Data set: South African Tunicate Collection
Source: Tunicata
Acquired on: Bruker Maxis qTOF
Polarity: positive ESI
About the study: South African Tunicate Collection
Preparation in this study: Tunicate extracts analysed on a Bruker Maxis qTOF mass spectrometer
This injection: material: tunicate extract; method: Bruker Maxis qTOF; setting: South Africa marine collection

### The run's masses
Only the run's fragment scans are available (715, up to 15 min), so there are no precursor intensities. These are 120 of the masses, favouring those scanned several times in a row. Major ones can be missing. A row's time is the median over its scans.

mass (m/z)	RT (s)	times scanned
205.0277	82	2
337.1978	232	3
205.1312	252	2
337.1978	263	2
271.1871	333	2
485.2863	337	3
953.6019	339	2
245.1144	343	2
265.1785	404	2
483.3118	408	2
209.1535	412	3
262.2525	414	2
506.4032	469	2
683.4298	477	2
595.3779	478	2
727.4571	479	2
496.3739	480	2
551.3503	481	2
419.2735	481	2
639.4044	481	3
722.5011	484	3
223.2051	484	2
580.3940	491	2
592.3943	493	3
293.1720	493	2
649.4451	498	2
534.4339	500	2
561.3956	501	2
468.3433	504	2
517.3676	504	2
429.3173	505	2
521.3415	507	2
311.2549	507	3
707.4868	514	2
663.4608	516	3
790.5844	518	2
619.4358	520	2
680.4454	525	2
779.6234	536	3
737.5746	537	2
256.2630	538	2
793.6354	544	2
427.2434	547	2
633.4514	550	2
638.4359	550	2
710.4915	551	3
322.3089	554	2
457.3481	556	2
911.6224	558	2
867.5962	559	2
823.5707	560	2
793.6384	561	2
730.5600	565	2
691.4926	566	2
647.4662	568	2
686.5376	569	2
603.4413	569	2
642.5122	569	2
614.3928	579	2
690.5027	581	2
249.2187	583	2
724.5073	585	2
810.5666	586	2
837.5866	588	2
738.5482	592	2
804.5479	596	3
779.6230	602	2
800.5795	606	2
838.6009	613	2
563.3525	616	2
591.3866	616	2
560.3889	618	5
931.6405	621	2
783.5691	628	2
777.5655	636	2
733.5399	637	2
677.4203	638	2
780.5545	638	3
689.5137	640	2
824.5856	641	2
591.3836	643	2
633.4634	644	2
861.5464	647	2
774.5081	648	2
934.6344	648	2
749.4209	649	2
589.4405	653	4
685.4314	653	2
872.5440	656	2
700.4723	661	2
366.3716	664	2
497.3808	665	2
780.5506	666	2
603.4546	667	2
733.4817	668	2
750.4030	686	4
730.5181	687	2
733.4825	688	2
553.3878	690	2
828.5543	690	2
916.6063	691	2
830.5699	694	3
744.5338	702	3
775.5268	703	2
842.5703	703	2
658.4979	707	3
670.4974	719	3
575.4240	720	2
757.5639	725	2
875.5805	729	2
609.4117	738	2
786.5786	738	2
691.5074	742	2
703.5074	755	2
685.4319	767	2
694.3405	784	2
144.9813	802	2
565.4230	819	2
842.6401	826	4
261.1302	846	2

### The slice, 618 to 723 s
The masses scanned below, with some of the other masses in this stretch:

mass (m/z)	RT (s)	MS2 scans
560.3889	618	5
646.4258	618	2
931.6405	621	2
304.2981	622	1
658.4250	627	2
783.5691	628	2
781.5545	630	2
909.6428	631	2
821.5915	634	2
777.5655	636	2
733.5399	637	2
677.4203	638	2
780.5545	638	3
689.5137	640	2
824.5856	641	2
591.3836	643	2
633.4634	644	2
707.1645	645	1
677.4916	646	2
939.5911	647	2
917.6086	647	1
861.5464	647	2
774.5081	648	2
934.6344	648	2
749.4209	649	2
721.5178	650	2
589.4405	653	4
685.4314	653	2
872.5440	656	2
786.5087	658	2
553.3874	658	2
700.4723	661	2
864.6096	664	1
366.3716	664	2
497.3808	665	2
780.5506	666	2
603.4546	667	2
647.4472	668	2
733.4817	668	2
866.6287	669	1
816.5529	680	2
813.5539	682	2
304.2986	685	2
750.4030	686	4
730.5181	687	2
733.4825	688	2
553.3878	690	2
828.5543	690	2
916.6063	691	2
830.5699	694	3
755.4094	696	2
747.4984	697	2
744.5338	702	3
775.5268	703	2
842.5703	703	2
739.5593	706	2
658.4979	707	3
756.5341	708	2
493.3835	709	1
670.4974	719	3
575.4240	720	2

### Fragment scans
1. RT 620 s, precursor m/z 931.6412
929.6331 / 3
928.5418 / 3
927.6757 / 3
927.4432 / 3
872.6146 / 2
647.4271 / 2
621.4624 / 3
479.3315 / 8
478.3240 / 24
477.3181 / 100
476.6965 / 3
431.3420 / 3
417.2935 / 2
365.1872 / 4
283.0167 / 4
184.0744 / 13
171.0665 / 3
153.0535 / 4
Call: Tentative composition C52H92NaO12+.

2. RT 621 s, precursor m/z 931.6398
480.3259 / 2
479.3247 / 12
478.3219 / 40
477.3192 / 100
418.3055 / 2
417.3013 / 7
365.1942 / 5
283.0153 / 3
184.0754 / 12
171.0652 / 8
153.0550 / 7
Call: Tentative composition C52H92NaO12+.
Peak formulas, by exact mass: m/z 171.0652 C8H11O4+ | m/z 153.0550 C8H9O3+

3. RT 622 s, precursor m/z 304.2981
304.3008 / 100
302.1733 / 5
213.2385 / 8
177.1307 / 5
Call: Tentative composition C21H38N+. This scan alone may not settle the call.

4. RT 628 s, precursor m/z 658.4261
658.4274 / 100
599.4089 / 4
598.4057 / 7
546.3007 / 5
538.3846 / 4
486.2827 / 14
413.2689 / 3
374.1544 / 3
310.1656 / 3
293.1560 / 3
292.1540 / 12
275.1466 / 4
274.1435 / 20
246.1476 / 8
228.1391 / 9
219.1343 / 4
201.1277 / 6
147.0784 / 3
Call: Neutral losses: C2H4O2 to 598.4057. No formula scored well. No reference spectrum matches.

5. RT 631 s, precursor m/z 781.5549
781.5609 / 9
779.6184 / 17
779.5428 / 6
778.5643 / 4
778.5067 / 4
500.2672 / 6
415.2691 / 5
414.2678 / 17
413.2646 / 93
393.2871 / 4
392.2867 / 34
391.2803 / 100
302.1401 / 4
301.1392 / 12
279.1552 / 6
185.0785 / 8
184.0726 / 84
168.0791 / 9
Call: The ion is C44H79NO8P+. Likely class: Glycerophospholipids. The selected precursor is its M+1 isotope peak.

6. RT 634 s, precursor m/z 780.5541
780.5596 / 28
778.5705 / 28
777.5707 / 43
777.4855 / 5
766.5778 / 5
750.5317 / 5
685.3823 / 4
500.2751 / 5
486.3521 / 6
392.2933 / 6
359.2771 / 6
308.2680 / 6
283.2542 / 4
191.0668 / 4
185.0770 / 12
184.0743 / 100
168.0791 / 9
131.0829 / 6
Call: Likely formula C44H78NO8P ([M+H]+, ion C44H79NO8P+). Likely class: Glycerophospholipids.
Peak formulas, by exact mass: m/z 780.5596 C44H79NO8P+ (precursor) | m/z 500.2751 C25H43NO7P+ | m/z 359.2771 C20H39O5+ | m/z 168.0791 C5H15NO3P+

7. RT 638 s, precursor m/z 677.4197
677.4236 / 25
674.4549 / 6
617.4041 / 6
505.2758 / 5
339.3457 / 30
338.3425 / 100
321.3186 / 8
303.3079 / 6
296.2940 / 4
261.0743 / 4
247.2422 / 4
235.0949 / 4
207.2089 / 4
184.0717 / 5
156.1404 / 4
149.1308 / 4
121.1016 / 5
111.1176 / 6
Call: By mass alone: 121.1016 C9H13+, 111.1176 C8H15+. No formula scored well. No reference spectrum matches.

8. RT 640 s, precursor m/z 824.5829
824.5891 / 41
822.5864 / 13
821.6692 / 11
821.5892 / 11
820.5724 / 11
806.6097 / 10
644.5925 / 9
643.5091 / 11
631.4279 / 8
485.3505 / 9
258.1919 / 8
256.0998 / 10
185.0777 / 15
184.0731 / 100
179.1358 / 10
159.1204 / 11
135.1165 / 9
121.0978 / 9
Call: A weak lead: PC 38:5;O, C46H82NO9P, [M+H]+.
Peak formulas, by exact mass: m/z 824.5891 C46H83NO9P+ (precursor) | m/z 135.1165 C10H15+

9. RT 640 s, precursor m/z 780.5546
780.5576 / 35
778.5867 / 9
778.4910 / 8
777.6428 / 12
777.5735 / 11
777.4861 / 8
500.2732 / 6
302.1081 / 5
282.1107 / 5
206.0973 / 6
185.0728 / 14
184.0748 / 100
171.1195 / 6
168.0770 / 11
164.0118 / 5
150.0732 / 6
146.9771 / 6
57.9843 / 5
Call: Likely formula C44H78NO8P ([M+H]+, ion C44H79NO8P+). Likely class: Glycerophospholipids.
Peak formulas, by exact mass: m/z 780.5576 C44H79NO8P+ (precursor) | m/z 206.0973 C15H12N+ | m/z 164.0118 C4H7NO4P+

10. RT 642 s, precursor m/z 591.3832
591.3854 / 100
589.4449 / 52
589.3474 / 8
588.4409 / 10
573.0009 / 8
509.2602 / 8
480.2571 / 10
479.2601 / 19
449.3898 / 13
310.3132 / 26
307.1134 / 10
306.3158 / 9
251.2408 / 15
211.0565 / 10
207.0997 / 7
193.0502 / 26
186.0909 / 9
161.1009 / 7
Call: Tentative composition C32H56NaO8+. This scan alone may not settle the call.

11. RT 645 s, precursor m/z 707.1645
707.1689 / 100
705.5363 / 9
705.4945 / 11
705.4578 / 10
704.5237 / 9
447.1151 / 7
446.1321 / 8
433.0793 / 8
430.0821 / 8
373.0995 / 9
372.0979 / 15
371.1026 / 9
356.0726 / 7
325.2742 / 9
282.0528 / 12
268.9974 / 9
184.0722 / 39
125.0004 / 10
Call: Formula candidates: C22H36N4O20P+ 0.11. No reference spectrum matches.

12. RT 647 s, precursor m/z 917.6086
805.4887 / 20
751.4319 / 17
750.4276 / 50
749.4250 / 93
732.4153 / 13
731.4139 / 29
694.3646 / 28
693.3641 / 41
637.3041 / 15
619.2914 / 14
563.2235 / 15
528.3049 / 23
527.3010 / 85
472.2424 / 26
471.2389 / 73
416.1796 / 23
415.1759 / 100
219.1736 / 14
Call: Tentatively CC(C)(C)c1cc(CCC(=O)OCC(CO)(COC(=O)CCc2cc(C(C)(C)C)c(O)c(C(C)(C)C)c2)COC(=O)CCc2cc(C(C)(C)C)c(O)c(C(C)(C)C)c2)cc(C(C)(C)C)c1O (C56H84O10, [M+H]+).
Chance of each structure for C56H84O10 [M+H]+: CC(C)(C)c1cc(CCC(=O)OCC(CO)(COC(=O)CCc2cc(C(C)(C)C)c(O)c(C(C)(C)C)c2)COC(=O)CCc2cc(C(C)(C)C)c(O)c(C(C)(C)C)c2)cc(C(C)(C)C)c1O: 66% | something else: 34%
Peak formulas, by exact mass: m/z 805.4887 C48H69O10+ | m/z 749.4250 C44H61O10+ | m/z 731.4139 C44H59O9+ | m/z 693.3641 C40H53O10+ | m/z 637.3041 C36H45O10+ | m/z 619.2914 C36H43O9+ | m/z 527.3010 C31H43O7+ | m/z 471.2389 C27H35O7+ | m/z 415.1759 C23H27O7+ | m/z 219.1736 C15H23O+

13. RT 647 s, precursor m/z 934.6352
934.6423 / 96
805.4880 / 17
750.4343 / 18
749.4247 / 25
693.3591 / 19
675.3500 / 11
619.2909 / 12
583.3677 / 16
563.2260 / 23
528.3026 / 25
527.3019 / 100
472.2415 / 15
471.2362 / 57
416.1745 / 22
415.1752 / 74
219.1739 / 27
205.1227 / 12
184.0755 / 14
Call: Comes out with scan 12, and together they fit one molecule, C56H84O10, as [M+H]+ there and [M+NH4]+ here. So this ion is probably C56H88NO10+.
Peak formulas, by exact mass: m/z 805.4880 C48H69O10+ | m/z 749.4247 C44H61O10+ | m/z 693.3591 C40H53O10+ | m/z 527.3019 C31H43O7+ | m/z 416.1745 C22H26NO7+ | m/z 415.1752 C23H27O7+ | m/z 219.1739 C15H23O+ | m/z 205.1227 C13H17O2+

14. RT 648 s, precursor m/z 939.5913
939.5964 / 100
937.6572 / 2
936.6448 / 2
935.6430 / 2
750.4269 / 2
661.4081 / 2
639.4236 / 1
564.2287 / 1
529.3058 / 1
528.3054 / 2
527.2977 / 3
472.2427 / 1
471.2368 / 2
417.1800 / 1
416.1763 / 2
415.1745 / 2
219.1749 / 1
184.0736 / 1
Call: Appears at about the same time as scan 12, and together they fit one molecule, C56H84O10, as [M+H]+ there and [M+Na]+ here. Tentatively CC(C)(C)c1cc(CCC(=O)OCC(CO)(COC(=O)CCc2cc(C(C)(C)C)c(O)c(C(C)(C)C)c2)COC(=O)CCc2cc(C(C)(C)C)c(O)c(C(C)(C)C)c2)cc(C(C)(C)C)c1O or a related isomer (C56H84O10, [M+Na]+). This scan alone may not settle the call.
Chance of each structure for C56H84O10 [M+Na]+: CC(C)(C)c1cc(CCC(=O)OCC(CO)(COC(=O)CCc2cc(C(C)(C)C)c(O)c(C(C)(C)C)c2)COC(=O)CCc2cc(C(C)(C)C)c(O)c(C(C)(C)C)c2)cc(C(C)(C)C)c1O: 31% | COCC(COC(=O)CCc1cc(C(C)C)c(O)c(C(C)(C)C)c1)(COC(=O)CCc1cc(C(C)(C)C)c(O)c(C(C)(C)C)c1)COC(=O)CCc1cc(C(C)(C)C)c(O)c(C(C)(C)C)c1: 5% | something else: 64%
Peak formulas, by exact mass: m/z 939.5964 C56H84NaO10+ (precursor) | m/z 219.1749 C15H23O+

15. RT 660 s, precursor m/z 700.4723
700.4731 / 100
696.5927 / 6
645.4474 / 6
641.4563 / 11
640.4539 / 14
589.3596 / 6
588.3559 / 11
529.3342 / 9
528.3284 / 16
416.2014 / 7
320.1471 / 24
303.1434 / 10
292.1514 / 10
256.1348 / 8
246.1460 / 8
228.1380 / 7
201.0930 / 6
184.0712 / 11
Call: Neutral losses: C2H4O2 to 640.4539. No formula scored well. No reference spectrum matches.

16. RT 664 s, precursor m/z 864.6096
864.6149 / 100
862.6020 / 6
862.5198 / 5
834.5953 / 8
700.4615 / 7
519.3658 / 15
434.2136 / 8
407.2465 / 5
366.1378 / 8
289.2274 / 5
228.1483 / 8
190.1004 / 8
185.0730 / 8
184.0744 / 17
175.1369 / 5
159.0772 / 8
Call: Tentative composition C49H87NO9P+.
Peak formulas, by exact mass: m/z 864.6149 C49H87NO9P+ (precursor) | m/z 700.4615 C37H67NO9P+ | m/z 519.3658 C31H51O6+

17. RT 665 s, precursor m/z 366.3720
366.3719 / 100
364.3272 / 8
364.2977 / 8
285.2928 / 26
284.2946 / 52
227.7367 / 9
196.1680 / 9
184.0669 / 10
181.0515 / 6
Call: Tentative composition C24H48NO+.

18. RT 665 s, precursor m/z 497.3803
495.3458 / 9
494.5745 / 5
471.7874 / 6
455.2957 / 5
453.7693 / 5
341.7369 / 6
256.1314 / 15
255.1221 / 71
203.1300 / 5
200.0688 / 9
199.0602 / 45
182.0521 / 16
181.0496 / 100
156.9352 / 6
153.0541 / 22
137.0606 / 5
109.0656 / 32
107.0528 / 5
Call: Likely formula C29H52O6 ([M+H]+, ion C29H53O6+).
Peak formulas, by exact mass: m/z 255.1221 C13H19O5+ | m/z 199.0602 C9H11O5+ | m/z 181.0496 C9H9O4+ | m/z 153.0541 C8H9O3+ | m/z 137.0606 C8H9O2+ | m/z 109.0656 C7H9O+

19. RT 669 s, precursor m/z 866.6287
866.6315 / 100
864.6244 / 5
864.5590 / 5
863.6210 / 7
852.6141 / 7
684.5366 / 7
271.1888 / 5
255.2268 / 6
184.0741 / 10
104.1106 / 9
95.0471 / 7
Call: Tentative composition C49H89NO9P+.

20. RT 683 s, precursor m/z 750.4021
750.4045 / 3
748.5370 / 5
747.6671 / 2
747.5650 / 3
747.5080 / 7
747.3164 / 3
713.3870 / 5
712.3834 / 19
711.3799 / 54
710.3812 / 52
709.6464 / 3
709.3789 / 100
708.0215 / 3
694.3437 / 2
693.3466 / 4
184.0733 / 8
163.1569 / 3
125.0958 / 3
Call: Formula candidates: C46H56NO8+ 0.21; C37H61NNaO13+ 0.12. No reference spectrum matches.

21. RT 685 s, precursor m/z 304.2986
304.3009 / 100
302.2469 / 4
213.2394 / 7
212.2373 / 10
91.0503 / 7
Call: The ion is C21H38N+.

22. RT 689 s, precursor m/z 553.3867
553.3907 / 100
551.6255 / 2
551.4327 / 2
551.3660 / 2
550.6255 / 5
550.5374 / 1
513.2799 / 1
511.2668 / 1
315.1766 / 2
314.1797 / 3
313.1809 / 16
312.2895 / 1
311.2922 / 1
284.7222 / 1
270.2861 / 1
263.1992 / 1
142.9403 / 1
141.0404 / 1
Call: Tentative composition C30H58NaO5S+.
Chance of each structure for C30H58O5S [M+Na]+: Didodecyl 3,3'-sulphinylbispropionate, CCCCCCCCCCCCOC(=O)CC[S+]([O-])CCC(=O)OCCCCCCCCCCCC: 48% | something else: 52%
Peak formulas, by exact mass: m/z 553.3907 C30H58NaO5S+ (precursor) | m/z 313.1809 C15H30NaO3S+ | m/z 142.9403 C2NaO4S+

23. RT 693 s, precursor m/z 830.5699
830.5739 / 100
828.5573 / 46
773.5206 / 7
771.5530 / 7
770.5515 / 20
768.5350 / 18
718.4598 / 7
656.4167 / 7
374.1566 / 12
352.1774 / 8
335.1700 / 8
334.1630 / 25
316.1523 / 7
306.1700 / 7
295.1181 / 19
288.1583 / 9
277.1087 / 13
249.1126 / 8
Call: Neutral losses: C2H4O2 to 770.5515. No formula scored well. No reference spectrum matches.

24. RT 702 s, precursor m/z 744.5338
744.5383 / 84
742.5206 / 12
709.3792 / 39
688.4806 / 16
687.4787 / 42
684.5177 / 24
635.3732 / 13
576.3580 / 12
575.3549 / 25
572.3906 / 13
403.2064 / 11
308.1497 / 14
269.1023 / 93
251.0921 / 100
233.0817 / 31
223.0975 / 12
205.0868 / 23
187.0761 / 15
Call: Neutral losses: C2H4O2 to 684.5177. Formula candidates: C44H75NO6P+ 0.08. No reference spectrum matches.

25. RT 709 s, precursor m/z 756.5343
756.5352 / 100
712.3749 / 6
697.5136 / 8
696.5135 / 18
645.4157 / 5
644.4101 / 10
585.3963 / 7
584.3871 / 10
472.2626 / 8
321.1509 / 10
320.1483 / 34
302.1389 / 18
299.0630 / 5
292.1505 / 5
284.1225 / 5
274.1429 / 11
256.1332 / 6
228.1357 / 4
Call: Neutral losses: C2H4O2 to 696.5135. No formula scored well. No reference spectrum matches.

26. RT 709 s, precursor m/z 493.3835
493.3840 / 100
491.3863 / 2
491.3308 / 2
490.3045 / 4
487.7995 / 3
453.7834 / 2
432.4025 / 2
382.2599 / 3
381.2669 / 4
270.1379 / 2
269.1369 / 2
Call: Tentative composition C28H54NaO5+. This scan alone may not settle the call.

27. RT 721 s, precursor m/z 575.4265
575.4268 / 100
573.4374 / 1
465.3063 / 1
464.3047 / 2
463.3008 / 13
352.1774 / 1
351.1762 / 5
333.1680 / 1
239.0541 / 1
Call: Likely formula C33H60O6 ([M+Na]+, ion C33H60NaO6+). This scan alone may not settle the call.
Chance of each structure for C33H60O6 [M+Na]+: tris(2-ethylhexyl) cyclohexane-1,2,4-tricarboxylate, CCCCC(CC)COC(=O)C1CCC(C(=O)OCC(CC)CCCC)C(C(=O)OCC(CC)CCCC)C1: 22% | tris(2-ethylhexyl) cyclohexane-1,3,5-tricarboxylate, CCCCC(CC)COC(=O)C1CC(C(=O)OCC(CC)CCCC)CC(C(=O)OCC(CC)CCCC)C1: 7% | tris(2-ethylhexyl) cyclohexane-1,2,3-tricarboxylate, CCCCC(CC)COC(=O)C1CCCC(C(=O)OCC(CC)CCCC)C1C(=O)OCC(CC)CCCC: 3% | something else: 68%
Peak formulas, by exact mass: m/z 575.4268 C33H60NaO6+ (precursor) | m/z 463.3008 C25H44NaO6+ | m/z 351.1762 C17H28NaO6+ | m/z 333.1680 C17H26NaO5+

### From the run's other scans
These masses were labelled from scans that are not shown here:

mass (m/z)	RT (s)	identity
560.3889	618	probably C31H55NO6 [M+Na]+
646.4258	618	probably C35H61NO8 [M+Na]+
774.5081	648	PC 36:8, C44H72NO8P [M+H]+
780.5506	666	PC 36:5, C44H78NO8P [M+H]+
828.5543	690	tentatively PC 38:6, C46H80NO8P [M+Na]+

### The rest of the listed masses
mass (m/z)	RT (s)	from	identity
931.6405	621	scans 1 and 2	tentatively C52H92NaO12+
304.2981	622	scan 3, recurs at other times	tentatively C21H38N+ (perhaps background, or a peak's tail)
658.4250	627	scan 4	unknown
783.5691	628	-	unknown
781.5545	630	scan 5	perhaps an isotope peak of C44H79NO8P+
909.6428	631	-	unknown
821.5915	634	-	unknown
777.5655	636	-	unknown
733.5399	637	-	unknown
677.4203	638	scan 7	unknown
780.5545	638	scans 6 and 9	probably C44H78NO8P [M+H]+
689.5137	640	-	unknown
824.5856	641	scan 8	tentatively PC 38:5;O, C46H82NO9P [M+H]+
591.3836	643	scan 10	tentatively C32H56NaO8+
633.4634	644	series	likely a PEG-type polymer or detergent, in a series with steps of C2H4O
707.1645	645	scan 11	unknown
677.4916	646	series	likely a PEG-type polymer or detergent, in a series with steps of C2H4O
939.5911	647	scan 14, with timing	probably [M+Na]+ of the molecule that gives 917.6086 (C56H84O10), usually a lab contaminant
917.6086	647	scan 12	tentatively CC(C)(C)c1cc(CCC(=O)OCC(CO)(COC(=O)CCc2cc(C(C)(C)C)c(O)c(C(C)(C)C)c2)COC(=O)CCc2cc(C(C)(C)C)c(O)c(C(C)(C)C)c2)cc(C(C)(C)C)c1O, C56H84O10 [M+H]+, usually a lab contaminant
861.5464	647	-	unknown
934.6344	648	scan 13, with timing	probably [M+NH4]+ of the molecule that gives 917.6086 (C56H84O10), usually a lab contaminant
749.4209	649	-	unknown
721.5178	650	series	likely a PEG-type polymer or detergent, in a series with steps of C2H4O
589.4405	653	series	likely a PEG-type polymer or detergent, in a series with steps of C2H4O
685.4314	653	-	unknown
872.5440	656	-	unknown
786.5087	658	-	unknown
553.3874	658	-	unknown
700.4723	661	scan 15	unknown
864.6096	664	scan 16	tentatively C49H87NO9P+
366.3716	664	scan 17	tentatively C24H48NO+
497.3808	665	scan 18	probably C29H52O6 [M+H]+
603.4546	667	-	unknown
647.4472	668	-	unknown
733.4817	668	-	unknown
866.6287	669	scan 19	tentatively C49H89NO9P+
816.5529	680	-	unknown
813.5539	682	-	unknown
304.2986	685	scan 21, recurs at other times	probably C21H38N+ (perhaps background, or a peak's tail)
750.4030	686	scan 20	unknown
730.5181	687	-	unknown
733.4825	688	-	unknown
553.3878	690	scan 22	tentatively C30H58NaO5S+
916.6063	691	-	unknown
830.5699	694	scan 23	unknown
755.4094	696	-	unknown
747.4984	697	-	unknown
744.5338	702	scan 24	unknown
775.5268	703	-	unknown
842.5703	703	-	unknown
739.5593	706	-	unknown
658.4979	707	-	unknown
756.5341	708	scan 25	unknown
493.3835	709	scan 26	tentatively C28H54NaO5+
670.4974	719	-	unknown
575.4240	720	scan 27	probably C33H60O6 [M+Na]+

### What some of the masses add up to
- At 647 s, 3 masses probably come from one molecule, tentatively CC(C)(C)c1cc(CCC(=O)OCC(CO)(COC(=O)CCc2cc(C(C)(C)C)c(O)c(C(C)(C)C)c2)COC(=O)CCc2cc(C(C)(C)C)c(O)c(C(C)(C)C)c2)cc(C(C)(C)C)c1O (C56H84O10), usually a lab contaminant: 917.6086 [M+H]+, 939.5911 [M+Na]+ and 934.6344 [M+NH4]+.